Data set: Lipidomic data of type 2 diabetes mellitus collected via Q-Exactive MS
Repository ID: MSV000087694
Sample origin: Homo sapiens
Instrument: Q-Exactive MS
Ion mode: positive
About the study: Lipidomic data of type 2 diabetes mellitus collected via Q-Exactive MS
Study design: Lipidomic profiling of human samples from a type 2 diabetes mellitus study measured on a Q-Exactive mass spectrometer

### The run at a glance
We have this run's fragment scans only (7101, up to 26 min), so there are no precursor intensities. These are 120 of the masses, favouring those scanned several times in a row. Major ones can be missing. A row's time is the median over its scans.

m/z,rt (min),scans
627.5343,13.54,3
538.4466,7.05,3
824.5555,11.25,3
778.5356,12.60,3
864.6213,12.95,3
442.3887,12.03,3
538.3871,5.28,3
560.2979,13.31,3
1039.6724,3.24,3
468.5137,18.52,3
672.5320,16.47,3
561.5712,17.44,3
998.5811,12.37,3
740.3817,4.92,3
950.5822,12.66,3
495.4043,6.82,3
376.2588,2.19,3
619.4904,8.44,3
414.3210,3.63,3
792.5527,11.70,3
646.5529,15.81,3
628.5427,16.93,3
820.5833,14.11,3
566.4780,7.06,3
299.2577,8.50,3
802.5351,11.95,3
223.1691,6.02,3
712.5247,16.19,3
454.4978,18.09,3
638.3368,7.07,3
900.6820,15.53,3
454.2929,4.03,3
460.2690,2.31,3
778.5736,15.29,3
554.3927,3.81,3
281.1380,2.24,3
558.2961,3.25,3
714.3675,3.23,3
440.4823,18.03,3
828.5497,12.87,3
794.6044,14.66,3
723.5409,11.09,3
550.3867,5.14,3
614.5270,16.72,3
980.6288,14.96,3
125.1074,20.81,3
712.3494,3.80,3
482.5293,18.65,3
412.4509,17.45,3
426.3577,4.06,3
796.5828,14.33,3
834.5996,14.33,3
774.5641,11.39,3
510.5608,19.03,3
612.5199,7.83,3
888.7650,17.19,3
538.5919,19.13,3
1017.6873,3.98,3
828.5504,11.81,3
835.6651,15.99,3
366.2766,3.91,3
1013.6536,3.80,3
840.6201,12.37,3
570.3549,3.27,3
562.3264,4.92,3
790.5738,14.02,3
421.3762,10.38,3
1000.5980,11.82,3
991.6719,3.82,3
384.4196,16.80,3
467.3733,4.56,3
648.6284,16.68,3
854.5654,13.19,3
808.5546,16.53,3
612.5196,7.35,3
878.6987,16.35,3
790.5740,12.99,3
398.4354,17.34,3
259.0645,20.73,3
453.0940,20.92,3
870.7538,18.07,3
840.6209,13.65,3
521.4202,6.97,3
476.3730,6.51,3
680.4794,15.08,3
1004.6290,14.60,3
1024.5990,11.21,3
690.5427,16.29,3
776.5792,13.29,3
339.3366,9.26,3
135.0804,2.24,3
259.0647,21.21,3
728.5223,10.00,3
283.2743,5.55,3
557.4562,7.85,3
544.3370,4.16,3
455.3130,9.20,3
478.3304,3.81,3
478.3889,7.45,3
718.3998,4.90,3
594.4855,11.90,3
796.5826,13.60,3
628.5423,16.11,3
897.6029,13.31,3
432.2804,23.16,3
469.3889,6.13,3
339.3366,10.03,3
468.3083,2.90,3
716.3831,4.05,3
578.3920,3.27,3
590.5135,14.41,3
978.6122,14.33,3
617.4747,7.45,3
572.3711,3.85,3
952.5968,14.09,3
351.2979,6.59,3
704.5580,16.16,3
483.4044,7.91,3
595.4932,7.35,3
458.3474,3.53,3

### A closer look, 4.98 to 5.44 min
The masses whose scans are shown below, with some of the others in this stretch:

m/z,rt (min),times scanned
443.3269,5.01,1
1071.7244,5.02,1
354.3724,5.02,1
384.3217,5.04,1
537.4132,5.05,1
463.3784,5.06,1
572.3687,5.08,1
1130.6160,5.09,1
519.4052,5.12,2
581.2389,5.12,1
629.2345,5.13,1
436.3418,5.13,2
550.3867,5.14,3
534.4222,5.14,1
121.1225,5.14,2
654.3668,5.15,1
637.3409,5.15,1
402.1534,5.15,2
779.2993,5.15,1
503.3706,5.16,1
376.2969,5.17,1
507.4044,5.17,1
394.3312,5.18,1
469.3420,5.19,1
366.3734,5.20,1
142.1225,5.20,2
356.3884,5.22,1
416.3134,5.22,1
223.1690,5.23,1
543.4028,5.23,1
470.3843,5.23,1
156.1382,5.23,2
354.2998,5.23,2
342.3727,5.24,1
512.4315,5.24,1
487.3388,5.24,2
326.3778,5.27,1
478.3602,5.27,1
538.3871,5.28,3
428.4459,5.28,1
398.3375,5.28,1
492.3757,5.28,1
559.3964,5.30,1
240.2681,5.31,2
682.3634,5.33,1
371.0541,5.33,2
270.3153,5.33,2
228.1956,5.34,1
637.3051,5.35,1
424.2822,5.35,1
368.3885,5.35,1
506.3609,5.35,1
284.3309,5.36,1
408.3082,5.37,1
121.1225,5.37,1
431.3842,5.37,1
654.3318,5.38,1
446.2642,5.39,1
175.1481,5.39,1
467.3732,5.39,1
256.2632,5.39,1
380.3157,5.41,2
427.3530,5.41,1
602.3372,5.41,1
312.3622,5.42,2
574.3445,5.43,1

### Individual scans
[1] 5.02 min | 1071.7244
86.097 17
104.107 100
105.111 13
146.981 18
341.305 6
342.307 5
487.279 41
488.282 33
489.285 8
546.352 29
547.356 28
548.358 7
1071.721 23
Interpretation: Tentative composition C52H108N2NaO14P2+. The selected precursor is its M+2 isotope peak. Confidence 0.86.

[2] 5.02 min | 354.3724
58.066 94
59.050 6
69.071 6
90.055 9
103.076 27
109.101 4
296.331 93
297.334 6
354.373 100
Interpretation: Tentative composition C23H48NO+. A better scan would help confirm this.

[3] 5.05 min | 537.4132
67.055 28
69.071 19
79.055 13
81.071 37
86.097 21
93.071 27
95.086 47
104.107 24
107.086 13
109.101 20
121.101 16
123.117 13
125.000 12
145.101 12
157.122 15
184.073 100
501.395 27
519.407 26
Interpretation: Precursor loses 2 H2O to 501.395. Fragments with one fitting formula: 123.117 C9H15+, 121.101 C9H13+, 109.101 C8H13+, 107.086 C8H11+, 104.107 C5H14NO+, 95.086 C7H11+, 93.071 C7H9+, 86.097 C5H12N+, 81.071 C6H9+, 79.055 C6H7+, 69.071 C5H9+. Possible markers: 104.107 (choline). No confident formula. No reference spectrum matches.

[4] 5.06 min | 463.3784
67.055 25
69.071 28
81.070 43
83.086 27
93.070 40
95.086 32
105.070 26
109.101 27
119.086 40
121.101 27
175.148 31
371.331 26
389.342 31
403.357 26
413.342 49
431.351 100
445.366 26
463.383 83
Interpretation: Fragments with one fitting formula: 121.101 C9H13+, 119.086 C9H11+, 109.101 C8H13+, 105.070 C8H9+, 95.086 C7H11+, 93.070 C7H9+, 83.086 C6H11+, 81.070 C6H9+, 69.071 C5H9+, 67.055 C5H7+. No confident formula. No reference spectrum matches.

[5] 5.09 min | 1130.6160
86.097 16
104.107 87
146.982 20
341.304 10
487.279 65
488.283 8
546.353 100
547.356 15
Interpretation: Fragments with one fitting formula: 104.107 C5H14NO+, 86.097 C5H12N+. Possible markers: 104.107 (choline). No confident formula. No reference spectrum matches.

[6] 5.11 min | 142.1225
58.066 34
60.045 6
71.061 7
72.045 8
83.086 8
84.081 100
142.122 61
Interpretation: Ion C8H16NO+, likely [M+H]+ of C8H15NO; structure open. Confidence 0.72.
Peaks: m/z 142.122 precursor | m/z 84.081 C5H10N+ loss of C3H6O | m/z 83.086 C6H11+ loss of C2H5NO | m/z 72.045 C3H6NO+ loss of C5H10 | m/z 60.045 C2H6NO+ loss of C6H10 | m/z 58.066 C3H8N+ loss of C5H8O

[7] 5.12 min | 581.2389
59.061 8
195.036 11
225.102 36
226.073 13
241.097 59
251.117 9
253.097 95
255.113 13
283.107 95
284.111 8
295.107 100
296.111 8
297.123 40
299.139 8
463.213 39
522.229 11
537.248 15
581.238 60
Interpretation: Tentative composition C33H33N4O6+.

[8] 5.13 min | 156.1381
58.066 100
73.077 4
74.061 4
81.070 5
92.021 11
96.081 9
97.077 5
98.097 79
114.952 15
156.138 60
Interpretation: Tentatively Triacetonamine, CC1(C)CC(=O)CC(C)(C)N1 (C9H17NO, [M+H]+). Confidence 0.65.
Possible structures for C9H17NO [M+H]+ (probability): Triacetonamine, CC1(C)CC(=O)CC(C)(C)N1: 0.65 | none of these: 0.35
Peaks: m/z 156.138 precursor | m/z 98.097 C6H12N+ loss of C3H6O | m/z 96.081 C6H10N+ loss of C3H8O | m/z 81.070 C6H9+ loss of C3H9NO | m/z 74.061 C3H8NO+ loss of C6H10 | m/z 58.066 C3H8N+ loss of C6H10O

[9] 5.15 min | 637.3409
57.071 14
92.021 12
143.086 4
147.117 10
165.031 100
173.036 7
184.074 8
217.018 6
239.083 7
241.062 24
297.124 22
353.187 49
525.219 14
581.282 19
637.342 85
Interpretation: Precursor loses C4H8 to 581.282. Fragments with one fitting formula: 147.117 C11H15+. No confident formula. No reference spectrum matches.

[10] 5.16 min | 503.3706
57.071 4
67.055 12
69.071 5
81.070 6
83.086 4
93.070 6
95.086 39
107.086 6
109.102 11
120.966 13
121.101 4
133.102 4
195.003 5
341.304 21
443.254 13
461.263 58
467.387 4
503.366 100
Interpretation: Fragments with one fitting formula: 133.102 C10H13+, 121.101 C9H13+, 109.102 C8H13+, 107.086 C8H11+, 95.086 C7H11+, 93.070 C7H9+, 83.086 C6H11+, 81.070 C6H9+, 69.071 C5H9+, 67.055 C5H7+, 57.071 C4H9+. No confident formula. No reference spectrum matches.

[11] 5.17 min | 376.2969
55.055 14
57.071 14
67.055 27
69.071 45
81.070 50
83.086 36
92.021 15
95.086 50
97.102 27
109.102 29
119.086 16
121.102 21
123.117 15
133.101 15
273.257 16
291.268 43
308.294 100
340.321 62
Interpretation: Tentative composition C22H43KNO+. Another ion of the same compound would help confirm this. Confidence 0.78.
Peaks: m/z 291.268 C20H35O+ | m/z 133.101 C10H13+ | m/z 123.117 C9H15+ | m/z 121.102 C9H13+ | m/z 119.086 C9H11+ | m/z 109.102 C8H13+ | m/z 97.102 C7H13+ | m/z 95.086 C7H11+ | m/z 83.086 C6H11+ | m/z 81.070 C6H9+ | m/z 69.071 C5H9+ | m/z 67.055 C5H7+ | m/z 57.071 C4H9+ | m/z 55.055 C4H7+

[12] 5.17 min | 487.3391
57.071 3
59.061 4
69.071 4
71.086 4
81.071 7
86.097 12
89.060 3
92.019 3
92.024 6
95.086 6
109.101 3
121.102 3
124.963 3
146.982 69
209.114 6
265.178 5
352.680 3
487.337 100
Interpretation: Fragments with one fitting formula: 95.086 C7H11+, 86.097 C5H12N+, 81.071 C6H9+, 71.086 C5H11+, 59.061 C2H7N2+. Possible markers: 86.097 (leucine or isoleucine immonium). No confident formula. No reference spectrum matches.

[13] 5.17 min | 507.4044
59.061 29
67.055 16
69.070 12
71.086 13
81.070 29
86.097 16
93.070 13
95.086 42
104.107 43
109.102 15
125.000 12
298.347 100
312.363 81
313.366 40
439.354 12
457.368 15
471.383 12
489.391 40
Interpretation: Fragments with one fitting formula: 109.102 C8H13+, 104.107 C5H14NO+, 95.086 C7H11+, 93.070 C7H9+, 86.097 C5H12N+, 81.070 C6H9+, 71.086 C5H11+, 69.070 C5H9+, 67.055 C5H7+. Possible markers: 104.107 (choline), 86.097 (leucine or isoleucine immonium). No confident formula. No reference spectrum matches.

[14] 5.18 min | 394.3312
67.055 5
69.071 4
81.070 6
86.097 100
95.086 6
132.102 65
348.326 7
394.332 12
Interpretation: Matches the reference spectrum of FA 18:2 amide of leucine: C24H43NO3, ion [M+H]+. Class: N-acyl amide.
Peaks: m/z 394.332 precursor | m/z 132.102 C6H14NO2+ | m/z 95.086 C7H11+ | m/z 86.097 C5H12N+ | m/z 81.070 C6H9+ | m/z 69.071 C5H9+ | m/z 67.055 C5H7+

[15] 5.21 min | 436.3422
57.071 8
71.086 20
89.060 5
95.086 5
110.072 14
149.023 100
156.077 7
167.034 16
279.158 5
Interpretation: Ion C26H46NO4+, likely [M+NH4]+ of C26H42O4; structure open. Confidence 0.89. Class: Benzene and substituted derivatives.
Possible structures for C26H42O4 [M+NH4]+ (probability): Dinonyl phthalate, CCCCCCCCCOC(=O)c1ccccc1C(=O)OCCCCCCCCC: 0.11 | Octyl decyl phthalate, CCCCCCCCCCOC(=O)c1ccccc1C(=O)OCCCCCCCC: 0.05 | 1-O-heptyl 2-O-undecyl benzene-1,2-dicarboxylate, CCCCCCCCCCCOC(=O)c1ccccc1C(=O)OCCCCCCC: 0.04 | bis(2-ethylheptyl) benzene-1,2-dicarboxylate, CCCCCC(CC)COC(=O)c1ccccc1C(=O)OCC(CC)CCCCC: 0.03 | none of these: 0.77
Peaks: m/z 167.034 C8H7O4+ | m/z 149.023 C8H5O3+ | m/z 95.086 C7H11+ | m/z 71.086 C5H11+ | m/z 57.071 C4H9+

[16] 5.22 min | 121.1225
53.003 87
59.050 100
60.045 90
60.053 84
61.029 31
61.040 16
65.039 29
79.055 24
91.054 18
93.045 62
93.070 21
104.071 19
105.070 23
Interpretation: No confident formula. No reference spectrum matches.

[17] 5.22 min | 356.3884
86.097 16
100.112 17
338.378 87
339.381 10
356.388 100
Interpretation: Ion C23H50NO+, likely [M+H]+ of C23H49NO; structure open.

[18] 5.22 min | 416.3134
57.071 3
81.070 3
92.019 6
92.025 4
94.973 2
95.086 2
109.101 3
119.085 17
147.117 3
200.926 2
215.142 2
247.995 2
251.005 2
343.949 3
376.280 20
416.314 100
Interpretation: Appears at about the same time as scan 14, and together they fit one molecule, C24H43NO3, as [M+H]+ there and [M+Na]+ here. So this ion is probably C24H43NNaO3+.

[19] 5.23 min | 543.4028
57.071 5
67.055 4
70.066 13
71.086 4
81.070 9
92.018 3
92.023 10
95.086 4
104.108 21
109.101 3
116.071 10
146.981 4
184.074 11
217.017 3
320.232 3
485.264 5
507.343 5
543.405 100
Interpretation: Fragments with one fitting formula: 116.071 C5H10NO2+, 109.101 C8H13+, 95.086 C7H11+, 81.070 C6H9+, 71.086 C5H11+, 70.066 C4H8N+, 67.055 C5H7+. Possible markers: 70.066 (proline immonium). No confident formula. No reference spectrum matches.

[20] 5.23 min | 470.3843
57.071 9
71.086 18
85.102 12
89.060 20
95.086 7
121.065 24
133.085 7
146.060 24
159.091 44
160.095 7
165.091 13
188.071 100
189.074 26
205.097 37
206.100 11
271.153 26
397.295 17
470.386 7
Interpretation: Ion formula C27H52NO5+; adduct and structure open. A better scan would help confirm this.

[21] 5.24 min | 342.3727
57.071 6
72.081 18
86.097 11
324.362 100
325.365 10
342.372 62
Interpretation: Ion C22H48NO+, likely [M+H]+ of C22H47NO; structure open.

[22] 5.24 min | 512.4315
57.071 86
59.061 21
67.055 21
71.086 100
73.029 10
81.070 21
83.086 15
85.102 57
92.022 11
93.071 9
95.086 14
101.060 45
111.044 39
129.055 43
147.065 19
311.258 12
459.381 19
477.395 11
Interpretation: Precursor loses H2O + NH3 to 477.395. Fragments with one fitting formula: 129.055 C6H9O3+, 111.044 C6H7O2+, 101.060 C5H9O2+, 95.086 C7H11+, 93.071 C7H9+, 85.102 C6H13+, 83.086 C6H11+, 81.070 C6H9+, 73.029 C3H5O2+, 71.086 C5H11+, 67.055 C5H7+. No confident formula. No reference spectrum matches.

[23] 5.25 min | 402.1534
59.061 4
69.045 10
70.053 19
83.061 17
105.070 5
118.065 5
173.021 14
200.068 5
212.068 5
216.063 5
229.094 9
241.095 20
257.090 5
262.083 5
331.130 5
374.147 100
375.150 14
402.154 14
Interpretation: Fragments with one fitting formula: 105.070 C8H9+, 83.061 C4H7N2+, 69.045 C3H5N2+. No confident formula. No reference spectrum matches.

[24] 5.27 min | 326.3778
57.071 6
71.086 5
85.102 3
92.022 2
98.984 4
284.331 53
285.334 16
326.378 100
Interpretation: Ion formula C22H48N+; adduct and structure open.

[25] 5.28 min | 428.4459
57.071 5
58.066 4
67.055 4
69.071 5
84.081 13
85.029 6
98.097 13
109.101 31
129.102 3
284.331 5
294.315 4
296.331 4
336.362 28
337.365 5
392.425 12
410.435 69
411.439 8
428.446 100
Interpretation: Ion C27H58NO2+, likely [M+H]+ of C27H57NO2; structure open.

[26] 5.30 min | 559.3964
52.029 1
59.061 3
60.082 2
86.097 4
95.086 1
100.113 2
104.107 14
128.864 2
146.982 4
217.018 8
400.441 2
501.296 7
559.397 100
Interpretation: Fragments with one fitting formula: 104.107 C5H14NO+, 100.113 C6H14N+, 95.086 C7H11+, 86.097 C5H12N+. Possible markers: 104.107 (choline), 86.097 (leucine or isoleucine immonium). No confident formula. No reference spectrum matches.

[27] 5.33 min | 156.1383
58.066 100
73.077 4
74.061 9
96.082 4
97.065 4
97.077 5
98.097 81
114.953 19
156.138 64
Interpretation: Tentatively Triacetonamine, CC1(C)CC(=O)CC(C)(C)N1 (C9H17NO, [M+H]+). Confidence 0.65.
Possible structures for C9H17NO [M+H]+ (probability): Triacetonamine, CC1(C)CC(=O)CC(C)(C)N1: 0.65 | none of these: 0.35
Peaks: m/z 156.138 precursor | m/z 98.097 C6H12N+ loss of C3H6O | m/z 97.065 C6H9O+ loss of C3H9N | m/z 96.082 C6H10N+ loss of C3H8O | m/z 74.061 C3H8NO+ loss of C6H10 | m/z 58.066 C3H8N+ loss of C6H10O

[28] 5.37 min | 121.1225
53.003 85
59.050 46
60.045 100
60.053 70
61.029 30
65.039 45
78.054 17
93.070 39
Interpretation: No confident formula. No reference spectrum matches.

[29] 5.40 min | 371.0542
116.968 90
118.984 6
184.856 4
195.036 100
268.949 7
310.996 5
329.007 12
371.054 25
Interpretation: Reads as metal adduct ion. Confidence 0.78.

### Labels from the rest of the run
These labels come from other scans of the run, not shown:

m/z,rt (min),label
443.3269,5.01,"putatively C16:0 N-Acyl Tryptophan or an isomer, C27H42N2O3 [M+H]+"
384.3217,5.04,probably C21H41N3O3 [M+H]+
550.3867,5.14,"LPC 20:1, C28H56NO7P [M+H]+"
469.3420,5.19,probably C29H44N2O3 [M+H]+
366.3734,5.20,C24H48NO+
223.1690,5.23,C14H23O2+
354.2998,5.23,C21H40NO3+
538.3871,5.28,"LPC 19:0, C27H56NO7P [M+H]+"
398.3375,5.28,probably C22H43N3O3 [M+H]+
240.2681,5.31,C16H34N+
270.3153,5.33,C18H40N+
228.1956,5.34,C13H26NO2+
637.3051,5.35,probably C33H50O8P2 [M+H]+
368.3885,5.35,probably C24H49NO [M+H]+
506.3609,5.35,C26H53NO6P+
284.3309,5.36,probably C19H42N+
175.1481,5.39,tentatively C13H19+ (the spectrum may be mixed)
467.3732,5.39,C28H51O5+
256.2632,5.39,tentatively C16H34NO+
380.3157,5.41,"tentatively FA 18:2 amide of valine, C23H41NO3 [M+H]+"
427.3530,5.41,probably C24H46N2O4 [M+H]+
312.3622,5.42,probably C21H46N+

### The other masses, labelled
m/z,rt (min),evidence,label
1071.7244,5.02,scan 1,perhaps an isotope peak of C52H108N2NaO14P2+
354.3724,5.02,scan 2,tentatively C23H48NO+
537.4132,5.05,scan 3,unassigned
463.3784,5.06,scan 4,unassigned
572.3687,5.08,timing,probably [M+Na]+ of the molecule that gives 550.3867 (LPC 20:1)
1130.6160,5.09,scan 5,unassigned
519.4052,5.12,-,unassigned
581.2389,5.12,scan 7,tentatively C33H33N4O6+
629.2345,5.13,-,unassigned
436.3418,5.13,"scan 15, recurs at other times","probably C26H42O4 [M+NH4]+ (perhaps background, or a peak's tail)"
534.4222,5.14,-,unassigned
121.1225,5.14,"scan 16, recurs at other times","unassigned (perhaps background, or a peak's tail)"
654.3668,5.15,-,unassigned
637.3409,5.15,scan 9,unassigned
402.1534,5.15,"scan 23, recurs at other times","unassigned (perhaps background, or a peak's tail)"
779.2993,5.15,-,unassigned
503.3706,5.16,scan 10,unassigned
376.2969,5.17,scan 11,tentatively C22H43KNO+
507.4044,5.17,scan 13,unassigned
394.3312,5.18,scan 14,"putatively FA 18:2 amide of leucine, C24H43NO3 [M+H]+"
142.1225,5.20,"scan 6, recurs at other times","probably C8H15NO [M+H]+ (perhaps background, or a peak's tail)"
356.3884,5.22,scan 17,probably C23H49NO [M+H]+
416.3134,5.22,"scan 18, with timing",probably [M+Na]+ of the molecule that gives 394.3312 (putatively FA 18:2 amide of leucine)
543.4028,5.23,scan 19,unassigned
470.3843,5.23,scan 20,probably C27H52NO5+
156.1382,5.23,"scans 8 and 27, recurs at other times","tentatively Triacetonamine, C9H17NO [M+H]+, usually a lab contaminant (perhaps background, or a peak's tail)"
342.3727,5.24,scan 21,probably C22H47NO [M+H]+
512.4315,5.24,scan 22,unassigned
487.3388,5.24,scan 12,unassigned
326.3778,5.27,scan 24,probably C22H48N+
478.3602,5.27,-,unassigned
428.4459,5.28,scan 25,probably C27H57NO2 [M+H]+
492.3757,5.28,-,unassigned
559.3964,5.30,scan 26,unassigned
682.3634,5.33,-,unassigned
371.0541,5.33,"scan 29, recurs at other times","probably a metal adduct ion (perhaps background, or a peak's tail)"
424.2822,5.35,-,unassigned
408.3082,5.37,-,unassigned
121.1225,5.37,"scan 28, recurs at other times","unassigned (perhaps background, or a peak's tail)"
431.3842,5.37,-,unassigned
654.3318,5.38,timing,probably [M+NH4]+ of the molecule that gives 637.3051 (C33H50O8P2)
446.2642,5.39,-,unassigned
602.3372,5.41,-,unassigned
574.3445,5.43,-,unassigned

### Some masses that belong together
- At 5.14 min, 2 masses probably come from one molecule, LPC 20:1 (C28H56NO7P): 550.3867 [M+H]+ and 572.3687 [M+Na]+.
- At 5.18 min, 2 masses probably come from one molecule, putatively FA 18:2 amide of leucine (C24H43NO3): 394.3312 [M+H]+ and 416.3134 [M+Na]+.
- At 5.35 min, 2 masses probably come from one molecule, C33H50O8P2: 637.3051 [M+H]+ and 654.3318 [M+NH4]+.